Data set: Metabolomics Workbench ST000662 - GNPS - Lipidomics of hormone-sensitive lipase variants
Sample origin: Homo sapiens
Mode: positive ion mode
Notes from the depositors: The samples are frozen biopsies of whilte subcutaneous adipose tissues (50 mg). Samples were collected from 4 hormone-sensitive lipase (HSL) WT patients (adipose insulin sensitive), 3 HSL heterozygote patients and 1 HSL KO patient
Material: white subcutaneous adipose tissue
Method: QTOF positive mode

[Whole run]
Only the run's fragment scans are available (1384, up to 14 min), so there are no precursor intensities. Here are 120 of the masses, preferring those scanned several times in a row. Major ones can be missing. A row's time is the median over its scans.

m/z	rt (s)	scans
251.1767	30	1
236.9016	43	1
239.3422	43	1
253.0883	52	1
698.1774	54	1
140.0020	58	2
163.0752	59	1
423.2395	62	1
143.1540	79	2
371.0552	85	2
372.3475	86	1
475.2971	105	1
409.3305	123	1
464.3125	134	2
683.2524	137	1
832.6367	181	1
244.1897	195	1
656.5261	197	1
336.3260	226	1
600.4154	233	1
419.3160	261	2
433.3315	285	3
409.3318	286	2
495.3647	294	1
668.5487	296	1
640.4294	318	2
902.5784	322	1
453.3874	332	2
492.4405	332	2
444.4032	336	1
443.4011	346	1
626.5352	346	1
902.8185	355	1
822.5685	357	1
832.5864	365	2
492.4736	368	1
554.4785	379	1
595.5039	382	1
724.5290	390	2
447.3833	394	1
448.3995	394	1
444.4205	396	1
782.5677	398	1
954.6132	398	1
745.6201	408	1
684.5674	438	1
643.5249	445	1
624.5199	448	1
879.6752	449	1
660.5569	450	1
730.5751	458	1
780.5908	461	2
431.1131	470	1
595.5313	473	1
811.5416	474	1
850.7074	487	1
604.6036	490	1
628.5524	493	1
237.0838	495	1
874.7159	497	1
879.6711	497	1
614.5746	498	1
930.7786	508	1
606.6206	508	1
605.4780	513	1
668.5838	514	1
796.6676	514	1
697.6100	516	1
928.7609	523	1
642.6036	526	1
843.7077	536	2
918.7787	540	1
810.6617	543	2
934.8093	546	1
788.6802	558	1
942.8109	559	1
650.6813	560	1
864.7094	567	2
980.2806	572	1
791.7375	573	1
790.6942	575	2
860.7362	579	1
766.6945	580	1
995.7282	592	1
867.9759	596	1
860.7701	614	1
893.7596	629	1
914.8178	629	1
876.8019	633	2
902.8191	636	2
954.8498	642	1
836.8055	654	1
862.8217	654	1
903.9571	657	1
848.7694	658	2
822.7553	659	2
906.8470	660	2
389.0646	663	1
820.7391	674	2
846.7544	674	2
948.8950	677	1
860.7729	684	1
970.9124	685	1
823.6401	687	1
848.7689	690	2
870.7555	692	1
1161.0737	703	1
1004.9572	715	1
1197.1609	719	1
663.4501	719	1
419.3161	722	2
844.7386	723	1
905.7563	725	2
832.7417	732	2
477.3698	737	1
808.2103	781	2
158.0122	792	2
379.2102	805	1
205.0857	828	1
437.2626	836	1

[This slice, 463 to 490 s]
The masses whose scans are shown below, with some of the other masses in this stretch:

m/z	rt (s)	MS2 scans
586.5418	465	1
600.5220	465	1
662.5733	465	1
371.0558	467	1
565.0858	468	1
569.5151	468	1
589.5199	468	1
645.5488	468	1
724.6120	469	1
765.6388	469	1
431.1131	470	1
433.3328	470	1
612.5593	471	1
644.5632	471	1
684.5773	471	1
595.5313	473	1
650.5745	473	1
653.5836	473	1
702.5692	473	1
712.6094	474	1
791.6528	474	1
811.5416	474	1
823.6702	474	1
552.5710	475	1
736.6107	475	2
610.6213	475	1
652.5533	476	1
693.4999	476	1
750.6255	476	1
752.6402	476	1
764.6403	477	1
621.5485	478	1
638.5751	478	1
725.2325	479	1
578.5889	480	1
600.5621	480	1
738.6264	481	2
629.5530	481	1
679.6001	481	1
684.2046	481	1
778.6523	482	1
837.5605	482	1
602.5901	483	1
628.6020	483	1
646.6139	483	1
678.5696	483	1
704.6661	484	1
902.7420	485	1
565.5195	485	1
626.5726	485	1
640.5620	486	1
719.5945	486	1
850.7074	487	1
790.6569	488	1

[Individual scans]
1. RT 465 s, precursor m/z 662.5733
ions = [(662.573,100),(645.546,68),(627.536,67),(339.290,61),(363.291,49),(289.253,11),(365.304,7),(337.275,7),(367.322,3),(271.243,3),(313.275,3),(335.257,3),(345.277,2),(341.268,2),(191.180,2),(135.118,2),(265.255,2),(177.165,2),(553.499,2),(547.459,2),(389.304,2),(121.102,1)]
The fragments point to diacylglycerol: DG 18:1_20:3, C41H72O5, [M+NH4]+.
Peak assignments: 271.243: C20H31+ | 289.253: C20H33O+ | 313.275: C19H37O3+ | 337.275: C21H37O3+ | 339.290: C21H39O3+ | 363.291: C23H39O3+ | 365.304: C23H41O3+ | 367.322: C23H43O3+ | 627.536: C41H71O4+ (loss of H2O + NH3) | 645.546: C41H73O5+ (loss of NH3) | 662.573: precursor

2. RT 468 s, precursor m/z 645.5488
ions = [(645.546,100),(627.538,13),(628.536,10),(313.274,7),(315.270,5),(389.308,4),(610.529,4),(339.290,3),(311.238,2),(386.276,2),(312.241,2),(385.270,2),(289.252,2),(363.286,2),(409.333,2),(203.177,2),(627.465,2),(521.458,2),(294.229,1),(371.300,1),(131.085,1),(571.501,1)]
Elutes with scan 1, and together they fit one molecule, C41H72O5, as [M+NH4]+ there and [M+H]+ here. So this ion is probably C41H73O5+.
Peak assignments: 131.085: C10H11+ | 289.252: C20H33O+ | 311.238: C22H31O+ | 313.274: C19H37O3+ | 315.270: C22H35O+ | 339.290: C21H39O3+ | 389.308: C25H41O3+ | 409.333: C25H45O4+ | 521.458: C33H61O4+ (loss of C8H12O) | 610.529: C41H70O3+• | 627.538: C41H71O4+ (loss of H2O) | 645.546: precursor

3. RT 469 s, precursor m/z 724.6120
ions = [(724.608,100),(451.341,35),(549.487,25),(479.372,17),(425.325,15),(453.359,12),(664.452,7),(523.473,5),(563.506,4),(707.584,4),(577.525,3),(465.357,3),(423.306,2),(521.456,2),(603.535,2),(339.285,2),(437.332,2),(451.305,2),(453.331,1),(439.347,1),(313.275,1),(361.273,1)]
Best ion formula, uncertain: C43H82NO7+.
Peak assignments: 425.325: C25H45O5+ | 451.341: C27H47O5+ | 453.359: C27H49O5+ | 465.357: C28H49O5+ | 479.372: C29H51O5+ | 521.456: C33H61O4+ | 523.473: C33H63O4+ | 549.487: C35H65O4+ (loss of C8H17NO3) | 563.506: C36H67O4+ (loss of C7H15NO3) | 603.535: C39H71O4+ (loss of C4H11NO3) | 707.584: C43H79O7+ (loss of NH3) | 724.608: precursor

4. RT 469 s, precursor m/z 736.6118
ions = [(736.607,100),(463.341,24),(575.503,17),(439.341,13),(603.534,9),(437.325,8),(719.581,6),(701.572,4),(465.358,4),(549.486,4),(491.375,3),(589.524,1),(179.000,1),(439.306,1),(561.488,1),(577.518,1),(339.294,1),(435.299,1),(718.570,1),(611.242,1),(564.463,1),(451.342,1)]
Best ion formula, uncertain: C44H82NO7+. (p = 0.61).
Peak assignments: 437.325: C26H45O5+ | 439.306: C25H43O6+ | 439.341: C26H47O5+ | 463.341: C28H47O5+ | 465.358: C28H49O5+ | 491.375: C30H51O5+ | 549.486: C35H65O4+ (loss of C9H17NO3) | 561.488: C36H65O4+ (loss of C8H17NO3) | 564.463: C34H62NO5+ (loss of C10H20O2) | 575.503: C37H67O4+ (loss of C7H15NO3) | 577.518: C37H69O4+ (loss of C7H13NO3) | 603.534: C39H71O4+ (loss of C5H11NO3) | 701.572: C44H77O6+ (loss of H2O + NH3) | 719.581: C44H79O7+ (loss of NH3) | 736.607: precursor
Structure candidates for C44H78O7 [M+NH4]+, most likely first: CCC=CCCCCOC(CCCCC(=O)OCC(CO)COC(=O)CCCCCCCC=CCC=CCCCCC)OCCCCC=CCC, p=15% | CCCCCC=CCC=CCCCCCCCC(=O)OCC(CO)COC(=O)CCC(OCCC=CCCCCC)OCCC=CCCCCC, p=13% | not listed, p=72%

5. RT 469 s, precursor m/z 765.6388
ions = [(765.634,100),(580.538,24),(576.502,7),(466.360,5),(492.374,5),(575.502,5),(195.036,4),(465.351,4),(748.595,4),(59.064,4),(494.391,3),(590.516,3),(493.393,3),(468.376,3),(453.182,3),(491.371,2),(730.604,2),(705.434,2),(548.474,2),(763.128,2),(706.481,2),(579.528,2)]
Best ion formula, uncertain: C45H85N2O7+. This ion alone may not settle the call. (p = 0.72).
Peak assignments: 465.351: C23H49N2O7+ | 493.393: C30H53O5+ | 576.502: C36H66NO4+ (loss of C9H19NO3) | 590.516: C37H68NO4+ (loss of C8H17NO3) | 730.604: C45H80NO6+ (loss of H2O + NH3) | 765.634: precursor

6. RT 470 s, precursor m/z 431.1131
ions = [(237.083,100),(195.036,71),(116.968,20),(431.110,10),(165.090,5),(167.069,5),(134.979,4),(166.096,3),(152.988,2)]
Ranked ion formulas (unconfirmed): C21H18F3N4OS+, score 0.26.

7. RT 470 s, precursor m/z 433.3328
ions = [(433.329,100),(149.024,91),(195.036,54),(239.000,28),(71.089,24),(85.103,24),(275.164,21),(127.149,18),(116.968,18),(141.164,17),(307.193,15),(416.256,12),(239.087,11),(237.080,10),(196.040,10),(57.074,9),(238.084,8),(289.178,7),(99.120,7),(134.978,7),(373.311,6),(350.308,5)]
Likely formula C27H44O4 ([M+H]+, ion C27H45O4+).

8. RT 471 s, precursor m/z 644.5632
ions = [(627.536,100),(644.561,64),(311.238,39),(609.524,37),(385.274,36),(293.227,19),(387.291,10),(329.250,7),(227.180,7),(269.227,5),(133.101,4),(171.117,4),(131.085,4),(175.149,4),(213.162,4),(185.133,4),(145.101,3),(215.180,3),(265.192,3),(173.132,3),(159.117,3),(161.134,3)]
Best ion formula, uncertain: C41H74NO4+.
Peak assignments: 133.101: C10H13+ | 227.180: C17H23+ | 269.227: C20H29+ | 293.227: C22H29+ | 311.238: C22H31O+ | 329.250: C22H33O2+ | 387.291: C25H39O3+ | 609.524: C41H69O3+ (loss of H2O + NH3) | 627.536: C41H71O4+ (loss of NH3) | 644.561: precursor

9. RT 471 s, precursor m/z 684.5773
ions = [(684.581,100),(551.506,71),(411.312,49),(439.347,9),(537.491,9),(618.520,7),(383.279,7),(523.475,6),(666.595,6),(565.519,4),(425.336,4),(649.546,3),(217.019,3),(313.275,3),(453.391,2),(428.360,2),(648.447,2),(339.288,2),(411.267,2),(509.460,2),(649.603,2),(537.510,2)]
Best ion formula, uncertain: C40H78NO7+.
Peak assignments: 383.279: C22H39O5+ | 411.312: C24H43O5+ | 523.475: C33H63O4+ (loss of C7H15NO3) | 551.506: C35H67O4+ (loss of C5H11NO3) | 565.519: C36H69O4+ (loss of C4H9NO3) | 618.520: C39H70O5+• | 684.581: precursor

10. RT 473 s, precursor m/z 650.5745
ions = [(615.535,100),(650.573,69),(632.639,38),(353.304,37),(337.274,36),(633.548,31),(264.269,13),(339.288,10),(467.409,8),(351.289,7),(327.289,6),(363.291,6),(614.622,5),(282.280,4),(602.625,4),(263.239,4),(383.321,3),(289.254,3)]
The fragments point to diacylglycerol: DG 18:2_19:1, C40H72O5, [M+NH4]+.
Peak assignments: 264.269: C18H34N+ | 327.289: C20H39O3+ | 337.274: C21H37O3+ | 339.288: C21H39O3+ | 351.289: C22H39O3+ | 353.304: C22H41O3+ | 363.291: C23H39O3+ | 467.409: C29H55O4+ (loss of C11H21NO) | 615.535: C40H71O4+ (loss of H2O + NH3) | 633.548: C40H73O5+ (loss of NH3) | 650.573: precursor

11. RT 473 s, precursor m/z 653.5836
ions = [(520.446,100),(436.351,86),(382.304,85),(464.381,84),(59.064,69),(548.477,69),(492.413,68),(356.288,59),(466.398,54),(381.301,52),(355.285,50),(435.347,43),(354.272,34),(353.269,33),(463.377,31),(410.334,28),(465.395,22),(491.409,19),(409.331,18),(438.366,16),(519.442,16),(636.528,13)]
Ion formula C39H77N2O5+; adduct and structure open. This ion alone may not settle the call.

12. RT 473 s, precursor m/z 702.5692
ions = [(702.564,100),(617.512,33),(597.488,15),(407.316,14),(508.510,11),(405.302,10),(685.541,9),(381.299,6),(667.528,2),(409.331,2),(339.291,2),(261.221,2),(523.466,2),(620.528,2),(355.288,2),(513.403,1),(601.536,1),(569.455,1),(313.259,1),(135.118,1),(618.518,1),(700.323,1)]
Ion formula C43H76NO6+; adduct and structure open. (p = 0.91). Likely class: Glycerolipids. A better scan would help confirm this.
Peak assignments: 261.221: C18H29O+ | 339.291: C21H39O3+ | 381.299: C23H41O4+ | 405.302: C25H41O4+ | 407.316: C25H43O4+ | 409.331: C25H45O4+ | 508.510: C33H66NO2+ (loss of C10H10O4) | 597.488: C39H65O4+ (loss of C4H11NO2) | 617.512: C39H69O5+ (loss of C4H7NO) | 620.528: C38H70NO5+ (loss of C5H6O) | 667.528: C43H71O5+ (loss of H2O + NH3) | 685.541: C43H73O6+ (loss of NH3) | 702.564: precursor

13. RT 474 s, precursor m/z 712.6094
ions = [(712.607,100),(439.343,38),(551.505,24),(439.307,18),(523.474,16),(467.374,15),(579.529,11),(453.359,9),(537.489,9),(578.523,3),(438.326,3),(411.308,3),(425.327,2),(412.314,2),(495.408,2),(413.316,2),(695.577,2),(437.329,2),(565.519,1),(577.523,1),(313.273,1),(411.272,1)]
Best ion formula, uncertain: C42H82NO7+.
Peak assignments: 411.308: C24H43O5+ | 425.327: C25H45O5+ | 439.343: C26H47O5+ | 453.359: C27H49O5+ | 467.374: C28H51O5+ | 495.408: C30H55O5+ | 523.474: C33H63O4+ (loss of C9H19NO3) | 537.489: C34H65O4+ (loss of C8H17NO3) | 551.505: C35H67O4+ (loss of C7H15NO3) | 712.607: precursor

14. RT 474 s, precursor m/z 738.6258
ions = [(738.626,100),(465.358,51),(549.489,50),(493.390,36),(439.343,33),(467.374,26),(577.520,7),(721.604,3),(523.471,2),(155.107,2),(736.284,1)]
Best ion formula, uncertain: C44H84NO7+.
Peak assignments: 439.343: C26H47O5+ | 465.358: C28H49O5+ | 467.374: C28H51O5+ | 493.390: C30H53O5+ | 549.489: C35H65O4+ (loss of C9H19NO3) | 577.520: C37H69O4+ (loss of C7H15NO3) | 721.604: C44H81O7+ (loss of NH3) | 738.626: precursor

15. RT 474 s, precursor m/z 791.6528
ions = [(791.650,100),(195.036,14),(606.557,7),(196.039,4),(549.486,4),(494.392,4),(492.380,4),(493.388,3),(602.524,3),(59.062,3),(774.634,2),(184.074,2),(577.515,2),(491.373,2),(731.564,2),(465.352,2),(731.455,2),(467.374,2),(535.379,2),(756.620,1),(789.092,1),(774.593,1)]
Best ion formula, uncertain: C47H87N2O7+. This ion alone may not settle the call. (p = 0.87).
Peak assignments: 465.352: C23H49N2O7+ | 467.374: C28H51O5+ | 491.373: C30H51O5+ | 577.515: C32H69N2O6+ | 791.650: precursor

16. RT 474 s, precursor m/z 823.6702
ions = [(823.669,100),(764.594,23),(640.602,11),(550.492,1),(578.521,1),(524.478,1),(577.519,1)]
Best ion formula, uncertain: C46H93N2NaO6P+. (p = 0.59).
Peak assignments: 764.594: C43H84NNaO6P+ (loss of C3H9N) | 823.669: precursor

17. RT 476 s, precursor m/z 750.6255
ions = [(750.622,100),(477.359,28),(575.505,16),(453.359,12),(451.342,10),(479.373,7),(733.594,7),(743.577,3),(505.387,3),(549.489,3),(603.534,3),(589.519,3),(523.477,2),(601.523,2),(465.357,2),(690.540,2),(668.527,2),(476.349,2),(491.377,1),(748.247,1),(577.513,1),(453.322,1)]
Best ion formula, uncertain: C45H84NO7+.
Peak assignments: 451.342: C27H47O5+ | 453.322: C26H45O6+ | 453.359: C27H49O5+ | 465.357: C28H49O5+ | 477.359: C29H49O5+ | 479.373: C29H51O5+ | 491.377: C30H51O5+ | 505.387: C31H53O5+ | 549.489: C35H65O4+ | 575.505: C37H67O4+ (loss of C8H17NO3) | 589.519: C38H69O4+ (loss of C7H15NO3) | 603.534: C39H71O4+ (loss of C6H13NO3) | 733.594: C45H81O7+ (loss of NH3) | 750.622: precursor

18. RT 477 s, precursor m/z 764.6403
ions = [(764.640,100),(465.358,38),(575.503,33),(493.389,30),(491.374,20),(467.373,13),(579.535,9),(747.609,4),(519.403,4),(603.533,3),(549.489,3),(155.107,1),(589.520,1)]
Best ion formula, uncertain: C46H86NO7+.
Peak assignments: 465.358: C28H49O5+ | 467.373: C28H51O5+ | 491.374: C30H51O5+ | 493.389: C30H53O5+ | 519.403: C32H55O5+ | 549.489: C35H65O4+ | 575.503: C37H67O4+ (loss of C9H19NO3) | 579.535: C37H71O4+ (loss of C9H15NO3) | 603.533: C39H71O4+ (loss of C7H15NO3) | 747.609: C46H83O7+ (loss of NH3) | 764.640: precursor

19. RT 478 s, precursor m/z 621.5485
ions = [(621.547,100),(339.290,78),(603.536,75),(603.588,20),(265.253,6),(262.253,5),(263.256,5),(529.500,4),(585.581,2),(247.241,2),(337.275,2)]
Best ion formula, uncertain: C39H73O5+.
Peak assignments: 265.253: C18H33O+ | 339.290: C21H39O3+ | 529.500: C36H65O2+ (loss of C3H8O3) | 603.536: C39H71O4+ (loss of H2O) | 621.547: precursor

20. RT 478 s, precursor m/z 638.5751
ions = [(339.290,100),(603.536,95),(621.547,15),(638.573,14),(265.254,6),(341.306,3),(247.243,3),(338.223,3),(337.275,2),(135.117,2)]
DG 18:1_18:1, C39H72O5, [M+NH4]+; diacylglycerol by its class-specific fragments.
Peak assignments: 265.254: C18H33O+ | 339.290: C21H39O3+ | 603.536: C39H71O4+ (loss of H2O + NH3) | 621.547: C39H73O5+ (loss of NH3) | 638.573: precursor

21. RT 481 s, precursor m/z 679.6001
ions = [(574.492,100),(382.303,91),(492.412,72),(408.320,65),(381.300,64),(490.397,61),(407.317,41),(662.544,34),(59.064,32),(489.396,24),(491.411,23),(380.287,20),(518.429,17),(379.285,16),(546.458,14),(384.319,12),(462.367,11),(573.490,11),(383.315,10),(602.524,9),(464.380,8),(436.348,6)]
Ion formula C41H79N2O5+; adduct and structure open. This ion alone may not settle the call.

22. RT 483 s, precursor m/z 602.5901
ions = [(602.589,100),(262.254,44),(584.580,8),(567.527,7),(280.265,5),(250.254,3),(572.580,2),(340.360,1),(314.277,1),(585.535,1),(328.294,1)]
A weak lead: Cer 40:2;O2, C40H77NO3, [M+H-H2O]+. (p = 0.64).
Peak assignments: 250.254: C17H32N+ | 262.254: C18H32N+ | 280.265: C18H34NO+ | 572.580: C39H74NO+ (loss of CH2O) | 584.580: C40H74NO+ (loss of H2O) | 602.589: precursor

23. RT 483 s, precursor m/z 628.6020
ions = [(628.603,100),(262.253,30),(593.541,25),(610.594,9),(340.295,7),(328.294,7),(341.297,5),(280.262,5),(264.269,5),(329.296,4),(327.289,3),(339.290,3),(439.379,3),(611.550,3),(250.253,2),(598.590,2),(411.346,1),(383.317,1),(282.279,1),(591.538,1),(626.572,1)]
Ion formula C42H78NO2+; adduct and structure open. A better scan would help confirm this.

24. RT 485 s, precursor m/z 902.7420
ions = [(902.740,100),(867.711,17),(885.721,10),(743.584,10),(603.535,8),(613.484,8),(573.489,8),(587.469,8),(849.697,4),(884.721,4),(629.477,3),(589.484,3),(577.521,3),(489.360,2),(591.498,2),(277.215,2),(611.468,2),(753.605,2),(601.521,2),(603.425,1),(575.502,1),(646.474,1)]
Best ion formula, uncertain: C55H100NO8+.
Peak assignments: 277.215: C18H29O2+ | 489.360: C30H49O5+ | 573.489: C37H65O4+ | 575.502: C37H67O4+ | 577.521: C37H69O4+ | 587.469: C37H63O5+ | 589.484: C37H65O5+ | 591.498: C37H67O5+ | 601.521: C39H69O4+ | 603.425: C36H59O7+ | 603.535: C39H71O4+ | 613.484: C39H65O5+ | 629.477: C39H65O6+ | 743.584: C46H79O7+ (loss of C9H21NO) | 849.697: C55H93O6+ (loss of 2 H2O + NH3) | 867.711: C55H95O7+ (loss of H2O + NH3) | 885.721: C55H97O8+ (loss of NH3) | 902.740: precursor

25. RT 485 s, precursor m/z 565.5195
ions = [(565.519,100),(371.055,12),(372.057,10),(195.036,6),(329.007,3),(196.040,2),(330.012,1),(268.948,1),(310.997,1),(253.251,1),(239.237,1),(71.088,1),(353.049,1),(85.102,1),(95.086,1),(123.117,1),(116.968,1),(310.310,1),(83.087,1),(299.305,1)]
By mass alone: 123.117 C9H15+, 95.086 C7H11+, 85.102 C6H13+.

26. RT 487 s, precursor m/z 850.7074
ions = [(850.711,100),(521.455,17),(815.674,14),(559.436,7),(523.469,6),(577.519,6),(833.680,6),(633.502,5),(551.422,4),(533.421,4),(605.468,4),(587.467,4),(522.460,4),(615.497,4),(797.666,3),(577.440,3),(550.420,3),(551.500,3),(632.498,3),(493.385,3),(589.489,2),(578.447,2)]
Neutral losses: NH3 to 833.680, H2O + NH3 to 815.674.

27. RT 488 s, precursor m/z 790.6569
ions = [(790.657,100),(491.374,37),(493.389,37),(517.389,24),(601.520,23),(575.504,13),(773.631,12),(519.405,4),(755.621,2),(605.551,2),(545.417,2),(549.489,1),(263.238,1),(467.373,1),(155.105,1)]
Best ion formula, uncertain: C48H88NO7+.
Peak assignments: 491.374: C30H51O5+ | 493.389: C30H53O5+ | 517.389: C32H53O5+ | 519.405: C32H55O5+ | 545.417: C34H57O5+ | 575.504: C37H67O4+ | 601.520: C39H69O4+ (loss of C9H19NO3) | 605.551: C39H73O4+ (loss of C9H15NO3) | 755.621: C48H83O6+ (loss of H2O + NH3) | 773.631: C48H85O7+ (loss of NH3) | 790.657: precursor

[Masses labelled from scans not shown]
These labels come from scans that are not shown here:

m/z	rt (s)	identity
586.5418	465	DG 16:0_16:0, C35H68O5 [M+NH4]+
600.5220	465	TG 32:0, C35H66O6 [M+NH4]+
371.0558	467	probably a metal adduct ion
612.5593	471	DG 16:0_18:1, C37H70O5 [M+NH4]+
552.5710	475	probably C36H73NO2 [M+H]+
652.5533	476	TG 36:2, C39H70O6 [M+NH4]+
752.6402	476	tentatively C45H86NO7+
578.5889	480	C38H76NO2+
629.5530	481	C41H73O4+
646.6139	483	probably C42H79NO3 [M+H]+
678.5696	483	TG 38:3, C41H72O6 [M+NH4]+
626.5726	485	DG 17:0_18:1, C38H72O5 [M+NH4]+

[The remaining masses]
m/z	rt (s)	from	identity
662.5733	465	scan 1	DG 18:1_20:3, C41H72O5 [M+NH4]+
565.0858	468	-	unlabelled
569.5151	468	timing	probably [M+H]+ of the molecule that gives 586.5418 (DG 16:0_16:0)
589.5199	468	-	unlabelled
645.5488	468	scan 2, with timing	probably [M+H]+ of the molecule that gives 662.5733 (DG 18:1_20:3)
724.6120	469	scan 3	tentatively C43H82NO7+
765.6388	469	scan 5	tentatively C45H85N2O7+
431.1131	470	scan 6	unlabelled
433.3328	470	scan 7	probably C27H44O4 [M+H]+
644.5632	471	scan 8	tentatively C41H74NO4+
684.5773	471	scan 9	tentatively C40H78NO7+
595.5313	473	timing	probably [M+H]+ of the molecule that gives 612.5593 (DG 16:0_18:1)
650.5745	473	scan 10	DG 18:2_19:1, C40H72O5 [M+NH4]+
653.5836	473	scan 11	probably C39H77N2O5+
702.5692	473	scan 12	probably C43H76NO6+
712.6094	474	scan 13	tentatively C42H82NO7+
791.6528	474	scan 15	tentatively C47H87N2O7+
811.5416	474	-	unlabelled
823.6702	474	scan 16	tentatively C46H93N2NaO6P+
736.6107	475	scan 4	tentatively C44H82NO7+
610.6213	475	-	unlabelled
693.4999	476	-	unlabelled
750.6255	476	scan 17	tentatively C45H84NO7+
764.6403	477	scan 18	tentatively C46H86NO7+
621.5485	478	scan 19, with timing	probably [M+H]+ of the molecule that gives 638.5751 (DG 18:1_18:1)
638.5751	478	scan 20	DG 18:1_18:1, C39H72O5 [M+NH4]+
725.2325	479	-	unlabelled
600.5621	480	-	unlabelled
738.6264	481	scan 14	tentatively C44H84NO7+
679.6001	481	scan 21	probably C41H79N2O5+
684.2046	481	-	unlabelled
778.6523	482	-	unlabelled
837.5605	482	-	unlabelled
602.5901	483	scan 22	tentatively Cer 40:2;O2, C40H77NO3 [M+H-H2O]+
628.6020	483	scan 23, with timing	probably [M+H-H2O]+ of the molecule that gives 646.6139 (C42H79NO3)
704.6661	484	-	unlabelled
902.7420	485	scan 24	tentatively C55H100NO8+
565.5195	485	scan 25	unlabelled
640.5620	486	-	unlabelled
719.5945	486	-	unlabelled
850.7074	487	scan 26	unlabelled
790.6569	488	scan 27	tentatively C48H88NO7+

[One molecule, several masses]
- At 465 s, 2 masses probably come from one molecule, DG 16:0_16:0 (C35H68O5): 586.5418 [M+NH4]+ and 569.5151 [M+H]+.
- At 465 s, 2 masses probably come from one molecule, DG 18:1_20:3 (C41H72O5): 662.5733 [M+NH4]+ and 645.5488 [M+H]+.
- At 471 s, 2 masses probably come from one molecule, DG 16:0_18:1 (C37H70O5): 612.5593 [M+NH4]+ and 595.5313 [M+H]+.
- At 478 s, 2 masses probably come from one molecule, DG 18:1_18:1 (C39H72O5): 638.5751 [M+NH4]+ and 621.5485 [M+H]+.
- At 483 s, 2 masses probably come from one molecule, C42H79NO3: 646.6139 [M+H]+ and 628.6020 [M+H-H2O]+.